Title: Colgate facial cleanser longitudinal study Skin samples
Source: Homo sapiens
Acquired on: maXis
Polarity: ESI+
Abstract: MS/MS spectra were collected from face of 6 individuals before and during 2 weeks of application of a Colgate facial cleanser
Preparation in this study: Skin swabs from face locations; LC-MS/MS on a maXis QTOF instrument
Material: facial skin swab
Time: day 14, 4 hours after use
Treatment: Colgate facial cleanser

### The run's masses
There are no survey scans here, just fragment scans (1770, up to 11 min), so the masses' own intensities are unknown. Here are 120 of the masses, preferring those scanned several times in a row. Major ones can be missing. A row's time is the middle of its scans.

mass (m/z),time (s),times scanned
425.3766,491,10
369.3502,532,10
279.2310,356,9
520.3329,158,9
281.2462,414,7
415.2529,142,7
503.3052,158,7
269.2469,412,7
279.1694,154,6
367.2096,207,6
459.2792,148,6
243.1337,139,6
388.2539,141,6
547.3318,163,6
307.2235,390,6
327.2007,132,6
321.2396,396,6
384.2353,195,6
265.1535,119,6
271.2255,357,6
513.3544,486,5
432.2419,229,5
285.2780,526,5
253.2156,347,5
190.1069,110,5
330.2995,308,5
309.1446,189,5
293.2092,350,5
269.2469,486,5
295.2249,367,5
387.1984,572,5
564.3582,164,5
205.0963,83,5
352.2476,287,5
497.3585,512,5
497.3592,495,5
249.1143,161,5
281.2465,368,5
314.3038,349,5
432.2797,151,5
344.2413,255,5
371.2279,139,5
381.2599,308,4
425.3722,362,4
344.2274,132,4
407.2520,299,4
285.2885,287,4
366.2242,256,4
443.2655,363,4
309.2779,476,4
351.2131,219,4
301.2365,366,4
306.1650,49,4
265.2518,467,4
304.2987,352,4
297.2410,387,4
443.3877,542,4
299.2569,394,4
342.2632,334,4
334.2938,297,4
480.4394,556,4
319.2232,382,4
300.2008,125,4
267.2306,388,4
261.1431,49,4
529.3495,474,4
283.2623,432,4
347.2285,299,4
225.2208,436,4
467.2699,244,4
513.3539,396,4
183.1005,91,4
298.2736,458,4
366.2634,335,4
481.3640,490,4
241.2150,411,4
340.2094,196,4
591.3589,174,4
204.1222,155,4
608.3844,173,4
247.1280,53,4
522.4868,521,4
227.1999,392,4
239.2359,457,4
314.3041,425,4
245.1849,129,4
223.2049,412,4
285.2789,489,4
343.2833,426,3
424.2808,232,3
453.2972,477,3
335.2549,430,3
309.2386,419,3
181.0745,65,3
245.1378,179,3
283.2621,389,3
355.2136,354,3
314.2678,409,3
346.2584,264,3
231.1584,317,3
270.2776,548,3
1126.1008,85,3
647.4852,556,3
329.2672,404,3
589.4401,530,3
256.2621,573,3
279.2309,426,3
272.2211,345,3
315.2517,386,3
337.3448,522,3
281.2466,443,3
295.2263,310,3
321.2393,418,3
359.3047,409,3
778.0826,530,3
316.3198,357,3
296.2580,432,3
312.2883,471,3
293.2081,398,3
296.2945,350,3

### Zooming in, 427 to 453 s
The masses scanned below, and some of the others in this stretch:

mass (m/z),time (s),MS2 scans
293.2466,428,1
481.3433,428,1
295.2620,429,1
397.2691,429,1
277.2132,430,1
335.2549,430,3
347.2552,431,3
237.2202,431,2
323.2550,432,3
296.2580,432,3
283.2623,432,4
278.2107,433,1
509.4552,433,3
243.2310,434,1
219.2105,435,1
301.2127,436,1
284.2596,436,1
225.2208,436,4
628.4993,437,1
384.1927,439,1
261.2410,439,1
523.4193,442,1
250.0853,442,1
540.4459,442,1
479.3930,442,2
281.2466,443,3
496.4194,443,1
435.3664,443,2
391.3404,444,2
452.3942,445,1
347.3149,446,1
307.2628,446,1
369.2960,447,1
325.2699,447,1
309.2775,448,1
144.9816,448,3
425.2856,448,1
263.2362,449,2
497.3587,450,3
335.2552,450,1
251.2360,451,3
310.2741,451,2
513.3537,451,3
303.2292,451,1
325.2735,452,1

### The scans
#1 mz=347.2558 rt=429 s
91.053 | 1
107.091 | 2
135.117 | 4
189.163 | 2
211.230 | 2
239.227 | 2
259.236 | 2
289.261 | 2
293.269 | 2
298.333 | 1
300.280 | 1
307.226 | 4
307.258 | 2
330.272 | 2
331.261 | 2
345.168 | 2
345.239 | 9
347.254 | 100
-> Tentative composition C20H36NaO3+. Another ion of the same compound would help confirm this.

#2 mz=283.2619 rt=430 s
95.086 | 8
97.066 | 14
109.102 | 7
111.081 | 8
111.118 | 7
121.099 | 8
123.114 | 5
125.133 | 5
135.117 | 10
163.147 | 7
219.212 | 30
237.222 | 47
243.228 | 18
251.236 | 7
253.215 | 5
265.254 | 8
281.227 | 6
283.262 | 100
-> C18H35O2+; most likely C18H34O2 as [M+H]+. No structure assigned. (p = 0.82). Class: Fatty Acyls.
Peak assignments: 95.086: C7H11+; 97.066: C6H9O+; 109.102: C8H13+; 111.081: C7H11O+; 111.118: C8H15+; 125.133: C9H17+; 135.117: C10H15+; 219.212: C16H27+; 237.222: C16H29O+; 251.236: C17H31O+; 253.215: C16H29O2+; 265.254: C18H33O+; 283.262: C18H35O2+ precursor

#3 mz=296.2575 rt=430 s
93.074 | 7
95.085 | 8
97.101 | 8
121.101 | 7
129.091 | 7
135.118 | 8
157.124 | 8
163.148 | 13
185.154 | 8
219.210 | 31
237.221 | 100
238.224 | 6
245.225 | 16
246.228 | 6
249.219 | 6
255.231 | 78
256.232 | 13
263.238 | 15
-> Tentative composition C18H34NO2+. A better scan would help confirm this. (p = 0.87).
Peak assignments: 95.085: C7H11+; 97.101: C7H13+; 121.101: C9H13+; 129.091: C7H13O2+; 163.148: C12H19+; 185.154: C11H21O2+; 219.210: C16H27+; 237.221: C16H29O+; 249.219: C17H29O+; 255.231: C16H31O2+

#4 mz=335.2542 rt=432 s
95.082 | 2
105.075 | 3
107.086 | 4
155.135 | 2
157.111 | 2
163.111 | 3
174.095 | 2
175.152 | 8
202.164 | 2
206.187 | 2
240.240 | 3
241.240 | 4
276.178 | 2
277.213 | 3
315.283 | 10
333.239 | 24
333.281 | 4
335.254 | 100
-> Tentative composition C19H36NaO3+. Another ion of the same compound would help confirm this.

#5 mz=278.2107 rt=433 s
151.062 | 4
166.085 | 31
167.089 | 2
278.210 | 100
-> Best structure, with high confidence: 2-Ethylhexyl 4-(dimethylamino)benzoate, CCCCC(CC)COC(=O)c1ccc(N(C)C)cc1 (C17H27NO2, [M+H]+). (p = 0.96). Class: Benzene and substituted derivatives.
Ranked candidates for C17H27NO2 [M+H]+: 2-Ethylhexyl 4-(dimethylamino)benzoate, CCCCC(CC)COC(=O)c1ccc(N(C)C)cc1, p=96%; none of these, p=4%
Peak assignments: 166.085: C9H12NO2+ from *OC(=O)c1ccc(N(C)C)cc1; 278.210: C17H28NO2+ precursor

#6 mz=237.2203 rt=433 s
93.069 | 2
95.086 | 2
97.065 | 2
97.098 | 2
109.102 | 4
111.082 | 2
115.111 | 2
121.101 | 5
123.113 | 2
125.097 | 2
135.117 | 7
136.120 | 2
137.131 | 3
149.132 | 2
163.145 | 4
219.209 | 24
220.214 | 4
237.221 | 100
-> Composition C16H29O+; not identified further. (p = 1.00).
Peak assignments: 93.069: C7H9+; 95.086: C7H11+; 97.065: C6H9O+; 115.111: C7H15O+; 121.101: C9H13+; 125.097: C8H13O+; 135.117: C10H15+; 149.132: C11H17+; 219.209: C16H27+; 237.221: C16H29O+ precursor

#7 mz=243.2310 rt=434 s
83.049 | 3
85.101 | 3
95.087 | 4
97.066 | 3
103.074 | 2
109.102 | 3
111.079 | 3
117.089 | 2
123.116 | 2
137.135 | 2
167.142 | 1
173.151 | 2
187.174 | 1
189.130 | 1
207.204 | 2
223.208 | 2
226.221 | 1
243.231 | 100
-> Composition C15H31O2+; not identified further.

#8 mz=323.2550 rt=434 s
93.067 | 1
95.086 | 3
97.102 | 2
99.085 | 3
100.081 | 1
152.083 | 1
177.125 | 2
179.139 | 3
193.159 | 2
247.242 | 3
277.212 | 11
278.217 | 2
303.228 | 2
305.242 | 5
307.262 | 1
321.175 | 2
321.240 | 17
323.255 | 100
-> Composition C20H35O3+; not identified further. A better scan would help confirm this.

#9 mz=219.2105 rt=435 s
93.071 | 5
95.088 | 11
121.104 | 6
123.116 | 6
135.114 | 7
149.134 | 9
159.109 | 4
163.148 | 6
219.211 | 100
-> Composition C16H27+; not identified further. A better scan would help confirm this.

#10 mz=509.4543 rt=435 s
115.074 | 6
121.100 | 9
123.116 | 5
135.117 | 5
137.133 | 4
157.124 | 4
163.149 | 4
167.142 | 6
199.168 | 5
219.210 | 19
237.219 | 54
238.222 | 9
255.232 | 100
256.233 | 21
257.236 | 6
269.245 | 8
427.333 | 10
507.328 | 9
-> Composition C32H61O4+; not identified further. (p = 1.00).
Peak assignments: 115.074: C6H11O2+; 121.100: C9H13+; 123.116: C9H15+; 135.117: C10H15+; 137.133: C10H17+; 167.142: C11H19O+; 199.168: C12H23O2+; 219.210: C16H27+; 237.219: C16H29O+; 255.232: C16H31O2+

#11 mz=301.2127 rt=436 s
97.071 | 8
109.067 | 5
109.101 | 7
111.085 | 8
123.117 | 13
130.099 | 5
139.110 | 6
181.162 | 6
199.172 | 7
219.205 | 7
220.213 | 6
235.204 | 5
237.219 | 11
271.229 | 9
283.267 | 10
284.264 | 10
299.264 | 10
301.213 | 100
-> Tentative composition C18H30NaO2+. Another ion of the same compound would help confirm this.

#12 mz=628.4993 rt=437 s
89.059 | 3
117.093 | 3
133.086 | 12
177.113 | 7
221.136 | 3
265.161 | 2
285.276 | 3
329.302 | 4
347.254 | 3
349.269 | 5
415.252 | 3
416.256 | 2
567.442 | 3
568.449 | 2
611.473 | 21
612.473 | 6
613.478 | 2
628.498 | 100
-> C32H70NO10+; most likely C32H66O10 as [M+NH4]+. No structure assigned. (p = 0.93). Class: Organooxygen compounds.
Ranked candidates for C32H66O10 [M+NH4]+: CCCCCCCCCCCCCCOCCOCCOCCOCCOCCOCCOCCOCCOCCO, p=47%; none of these, p=53%
Peak assignments: 89.059: C4H9O2+; 133.086: C6H13O3+; 177.113: C8H17O4+; 329.302: C20H41O3+; 415.252: C18H39O10+; 567.442: C30H63O9+; 611.473: C32H67O10+; 628.498: C32H70NO10+ precursor

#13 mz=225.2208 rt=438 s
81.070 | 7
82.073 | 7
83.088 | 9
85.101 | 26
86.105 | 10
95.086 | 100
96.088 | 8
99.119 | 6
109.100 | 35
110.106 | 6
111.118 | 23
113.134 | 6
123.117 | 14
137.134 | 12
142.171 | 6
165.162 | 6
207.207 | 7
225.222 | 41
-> Composition C15H29O+; not identified further. A better scan would help confirm this. (p = 0.98).
Ranked candidates for C15H30O2 [M+H-H2O]+: Pentadecanoic acid, CCCCCCCCCCCCCCC(=O)O, p=18%; 2-hydroxypentadecan-4-one, CCCCCCCCCCCC(=O)CC(C)O, p=7%; 1-hydroxypentadecan-4-one, CCCCCCCCCCCC(=O)CCCO, p=5%; none of these, p=70%
Peak assignments: 81.070: C6H9+; 85.101: C6H13+; 95.086: C7H11+; 109.100: C8H13+; 123.117: C9H15+; 225.222: C15H29O+ precursor

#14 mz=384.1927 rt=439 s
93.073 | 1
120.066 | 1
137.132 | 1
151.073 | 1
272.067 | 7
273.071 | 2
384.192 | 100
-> Tentatively Octocrylene, CCCCC(CC)COC(=O)C(C#N)=C(c1ccccc1)c1ccccc1 (C24H27NO2, [M+Na]+). Another ion of the same compound would help confirm this. (p = 0.55).
Peak assignments: 137.132: C10H17+; 151.073: C7H12NaO2+; 272.067: C16H11NNaO2+; 384.192: C24H27NNaO2+ precursor

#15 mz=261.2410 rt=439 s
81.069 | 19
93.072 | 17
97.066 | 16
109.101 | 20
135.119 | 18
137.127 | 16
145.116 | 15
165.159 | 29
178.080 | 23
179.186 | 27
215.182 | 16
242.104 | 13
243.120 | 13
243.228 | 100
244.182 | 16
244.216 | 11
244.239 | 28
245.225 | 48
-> Tentative composition C15H33O3+. A better scan would help confirm this.

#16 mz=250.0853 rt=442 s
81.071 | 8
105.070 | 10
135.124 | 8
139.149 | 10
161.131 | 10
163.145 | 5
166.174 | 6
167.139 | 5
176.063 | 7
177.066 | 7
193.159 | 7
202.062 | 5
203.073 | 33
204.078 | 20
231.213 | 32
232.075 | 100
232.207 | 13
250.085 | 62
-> Tentative composition C16H12NO2+. A better scan would help confirm this. (p = 0.85).
Peak assignments: 232.075: C16H10NO+; 250.085: C16H12NO2+ precursor

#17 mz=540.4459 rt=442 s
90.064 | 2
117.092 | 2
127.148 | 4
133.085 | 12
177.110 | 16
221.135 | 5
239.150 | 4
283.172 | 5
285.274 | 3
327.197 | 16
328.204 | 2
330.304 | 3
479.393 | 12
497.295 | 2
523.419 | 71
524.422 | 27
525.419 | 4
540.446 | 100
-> Composition C28H62NO8+; not identified further. Another ion of the same compound would help confirm this. (p = 0.94).
Peak assignments: 127.148: C9H19+; 239.150: C10H23O6+; 283.172: C12H27O7+; 479.393: C26H55O7+; 523.419: C28H59O8+; 540.446: C28H62NO8+ precursor

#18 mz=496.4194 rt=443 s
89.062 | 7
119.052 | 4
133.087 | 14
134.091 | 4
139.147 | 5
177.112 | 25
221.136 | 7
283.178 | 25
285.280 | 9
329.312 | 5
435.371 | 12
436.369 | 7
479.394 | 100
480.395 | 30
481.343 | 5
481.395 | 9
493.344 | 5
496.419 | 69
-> C26H58NO7+; most likely C26H54O7 as [M+NH4]+. No structure assigned. A better scan would help confirm this. (p = 0.70).
Ranked candidates for C26H54O7 [M+NH4]+: 3,6,9,12,15,18-Hexaoxadotriacontan-1-ol, CCCCCCCCCCCCCCOCCOCCOCCOCCOCCOCCO, p=24%; none of these, p=76%
Peak assignments: 139.147: C10H19+; 435.371: C24H51O6+; 479.394: C26H55O7+; 496.419: C26H58NO7+ precursor

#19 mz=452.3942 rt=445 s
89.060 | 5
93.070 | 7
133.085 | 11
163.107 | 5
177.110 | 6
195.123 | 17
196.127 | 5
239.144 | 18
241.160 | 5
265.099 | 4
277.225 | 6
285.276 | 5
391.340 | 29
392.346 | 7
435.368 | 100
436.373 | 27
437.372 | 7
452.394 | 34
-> Tentatively CCCCCCCCCCCCCCOCCOCCOCCOCCOCCO or a related isomer (C24H50O6, [M+NH4]+). (p = 0.61). Class: Organooxygen compounds.
Peak assignments: 93.070: C7H9+; 195.123: C8H19O5+; 391.340: C22H47O5+; 435.368: C24H51O6+; 452.394: C24H54NO6+ precursor

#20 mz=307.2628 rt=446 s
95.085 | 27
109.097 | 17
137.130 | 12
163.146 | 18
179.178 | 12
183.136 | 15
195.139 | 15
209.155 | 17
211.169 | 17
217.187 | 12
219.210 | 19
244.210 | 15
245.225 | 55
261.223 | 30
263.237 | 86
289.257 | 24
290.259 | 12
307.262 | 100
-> Composition C20H35O2+; not identified further. (p = 1.00).
Peak assignments: 95.085: C7H11+; 179.178: C13H23+; 183.136: C11H19O2+; 195.139: C12H19O2+; 209.155: C13H21O2+; 211.169: C13H23O2+; 219.210: C16H27+; 245.225: C18H29+; 263.237: C18H31O+; 307.262: C20H35O2+ precursor

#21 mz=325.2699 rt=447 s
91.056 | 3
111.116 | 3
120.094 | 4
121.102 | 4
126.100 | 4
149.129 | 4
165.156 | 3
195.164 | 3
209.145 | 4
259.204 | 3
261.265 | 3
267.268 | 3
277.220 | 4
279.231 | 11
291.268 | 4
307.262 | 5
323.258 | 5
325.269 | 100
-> Composition C18H38NaO3+; not identified further. Another ion of the same compound would help confirm this.

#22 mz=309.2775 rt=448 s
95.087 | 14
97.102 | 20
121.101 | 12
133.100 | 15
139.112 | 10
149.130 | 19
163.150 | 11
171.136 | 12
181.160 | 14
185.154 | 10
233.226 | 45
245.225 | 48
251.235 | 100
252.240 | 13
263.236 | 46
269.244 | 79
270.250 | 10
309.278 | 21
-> Composition C20H37O2+; not identified further. A better scan would help confirm this. (p = 0.93).
Peak assignments: 97.102: C7H13+; 121.101: C9H13+; 133.100: C10H13+; 139.112: C9H15O+; 185.154: C11H21O2+; 233.226: C17H29+; 245.225: C18H29+; 251.235: C17H31O+; 263.236: C18H31O+; 309.278: C20H37O2+ precursor

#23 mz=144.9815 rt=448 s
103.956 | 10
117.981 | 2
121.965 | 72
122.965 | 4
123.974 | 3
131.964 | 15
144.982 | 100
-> Likely inorganic or metal-containing ion. (p = 0.80)

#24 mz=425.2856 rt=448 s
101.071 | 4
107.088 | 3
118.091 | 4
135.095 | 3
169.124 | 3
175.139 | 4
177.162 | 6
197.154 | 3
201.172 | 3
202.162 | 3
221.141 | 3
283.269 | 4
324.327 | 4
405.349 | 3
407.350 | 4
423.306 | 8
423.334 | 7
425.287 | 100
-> Tentative composition C22H42NaO6+. Another ion of the same compound would help confirm this.

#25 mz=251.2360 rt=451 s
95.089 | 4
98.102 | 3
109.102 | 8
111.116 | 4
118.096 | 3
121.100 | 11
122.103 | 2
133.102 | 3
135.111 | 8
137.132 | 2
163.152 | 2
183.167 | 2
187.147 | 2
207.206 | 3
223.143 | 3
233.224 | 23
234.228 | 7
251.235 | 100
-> Composition C17H31O+; not identified further. (p = 0.99).
Peak assignments: 109.102: C8H13+; 111.116: C8H15+; 121.100: C9H13+; 133.102: C10H13+; 137.132: C10H17+; 233.224: C17H29+; 251.235: C17H31O+ precursor

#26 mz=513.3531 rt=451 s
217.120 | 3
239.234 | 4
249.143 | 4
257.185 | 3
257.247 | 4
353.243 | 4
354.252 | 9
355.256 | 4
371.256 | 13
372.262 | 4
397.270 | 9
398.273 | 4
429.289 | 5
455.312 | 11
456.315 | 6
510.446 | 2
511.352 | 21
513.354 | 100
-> Tentative composition C30H50NaO5+. (p = 0.81).
Peak assignments: 217.120: C12H18NaO2+; 257.247: C16H33O2+; 353.243: C22H34NaO2+; 397.270: C24H38NaO3+

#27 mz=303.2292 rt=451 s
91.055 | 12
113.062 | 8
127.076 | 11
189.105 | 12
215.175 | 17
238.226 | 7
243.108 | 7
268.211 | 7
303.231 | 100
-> Composition C18H32NaO2+; not identified further. Another ion of the same compound would help confirm this.

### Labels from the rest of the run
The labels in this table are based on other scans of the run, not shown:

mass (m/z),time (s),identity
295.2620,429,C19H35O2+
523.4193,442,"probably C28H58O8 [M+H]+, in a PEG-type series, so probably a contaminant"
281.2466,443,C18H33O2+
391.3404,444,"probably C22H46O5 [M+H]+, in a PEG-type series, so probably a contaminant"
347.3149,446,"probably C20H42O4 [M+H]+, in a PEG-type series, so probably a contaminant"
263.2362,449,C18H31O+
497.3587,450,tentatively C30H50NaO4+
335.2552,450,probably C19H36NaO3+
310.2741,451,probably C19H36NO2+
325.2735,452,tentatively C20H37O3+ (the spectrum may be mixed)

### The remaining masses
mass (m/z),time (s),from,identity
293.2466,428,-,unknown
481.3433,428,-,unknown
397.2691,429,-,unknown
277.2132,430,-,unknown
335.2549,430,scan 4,tentatively C19H36NaO3+
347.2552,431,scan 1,tentatively C20H36NaO3+
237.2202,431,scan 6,C16H29O+
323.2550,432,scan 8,probably C20H35O3+
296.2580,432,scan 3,tentatively C18H34NO2+
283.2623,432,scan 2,probably C18H34O2 [M+H]+
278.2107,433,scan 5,"2-Ethylhexyl 4-(dimethylamino)benzoate, C17H27NO2 [M+H]+"
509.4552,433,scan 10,C32H61O4+
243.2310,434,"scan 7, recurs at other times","probably C15H31O2+ (perhaps background, or a peak's tail)"
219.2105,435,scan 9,probably C16H27+
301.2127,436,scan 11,tentatively C18H30NaO2+
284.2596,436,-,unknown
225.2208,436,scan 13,probably C15H29O+
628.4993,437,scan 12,probably C32H66O10 [M+NH4]+
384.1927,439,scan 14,"tentatively Octocrylene, C24H27NO2 [M+Na]+, usually a lab contaminant"
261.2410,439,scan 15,tentatively C15H33O3+
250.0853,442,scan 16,tentatively C16H12NO2+
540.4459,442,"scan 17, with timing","probably [M+NH4]+ of the molecule that gives 523.4193 (C28H58O8), in a PEG-type series, so probably a contaminant"
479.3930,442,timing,probably [M+H]+ of the molecule that gives 496.4194 (C26H54O7)
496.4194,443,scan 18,probably C26H54O7 [M+NH4]+
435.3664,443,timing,"probably [M+H]+ of the molecule that gives 452.3942 (tentatively CCCCCCCCCCCCCCOCCOCCOCCOCCOCCO or an isomer), usually a lab contaminant"
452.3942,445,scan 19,"tentatively CCCCCCCCCCCCCCOCCOCCOCCOCCOCCO or an isomer, C24H50O6 [M+NH4]+, usually a lab contaminant"
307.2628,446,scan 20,C20H35O2+
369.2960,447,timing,"probably [M+Na]+ of the molecule that gives 347.3149 (C20H42O4), in a PEG-type series, so probably a contaminant"
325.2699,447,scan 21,probably C18H38NaO3+
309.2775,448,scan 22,probably C20H37O2+
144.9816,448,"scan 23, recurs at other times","probably an inorganic or metal-containing ion (perhaps background, or a peak's tail)"
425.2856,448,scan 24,tentatively C22H42NaO6+
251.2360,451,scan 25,C17H31O+
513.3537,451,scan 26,tentatively C30H50NaO5+
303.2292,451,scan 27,probably C18H32NaO2+

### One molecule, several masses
- At 442 s, 2 masses probably come from one molecule, C28H58O8, in a PEG-type series, so probably a contaminant: 523.4193 [M+H]+ and 540.4459 [M+NH4]+.
- At 443 s, 2 masses probably come from one molecule, C26H54O7: 496.4194 [M+NH4]+ and 479.3930 [M+H]+.
- At 445 s, 2 masses probably come from one molecule, tentatively CCCCCCCCCCCCCCOCCOCCOCCOCCOCCO or an isomer (C24H50O6), usually a lab contaminant: 452.3942 [M+NH4]+ and 435.3664 [M+H]+.
- At 446 s, 2 masses probably come from one molecule, C20H42O4, in a PEG-type series, so probably a contaminant: 347.3149 [M+H]+ and 369.2960 [M+Na]+.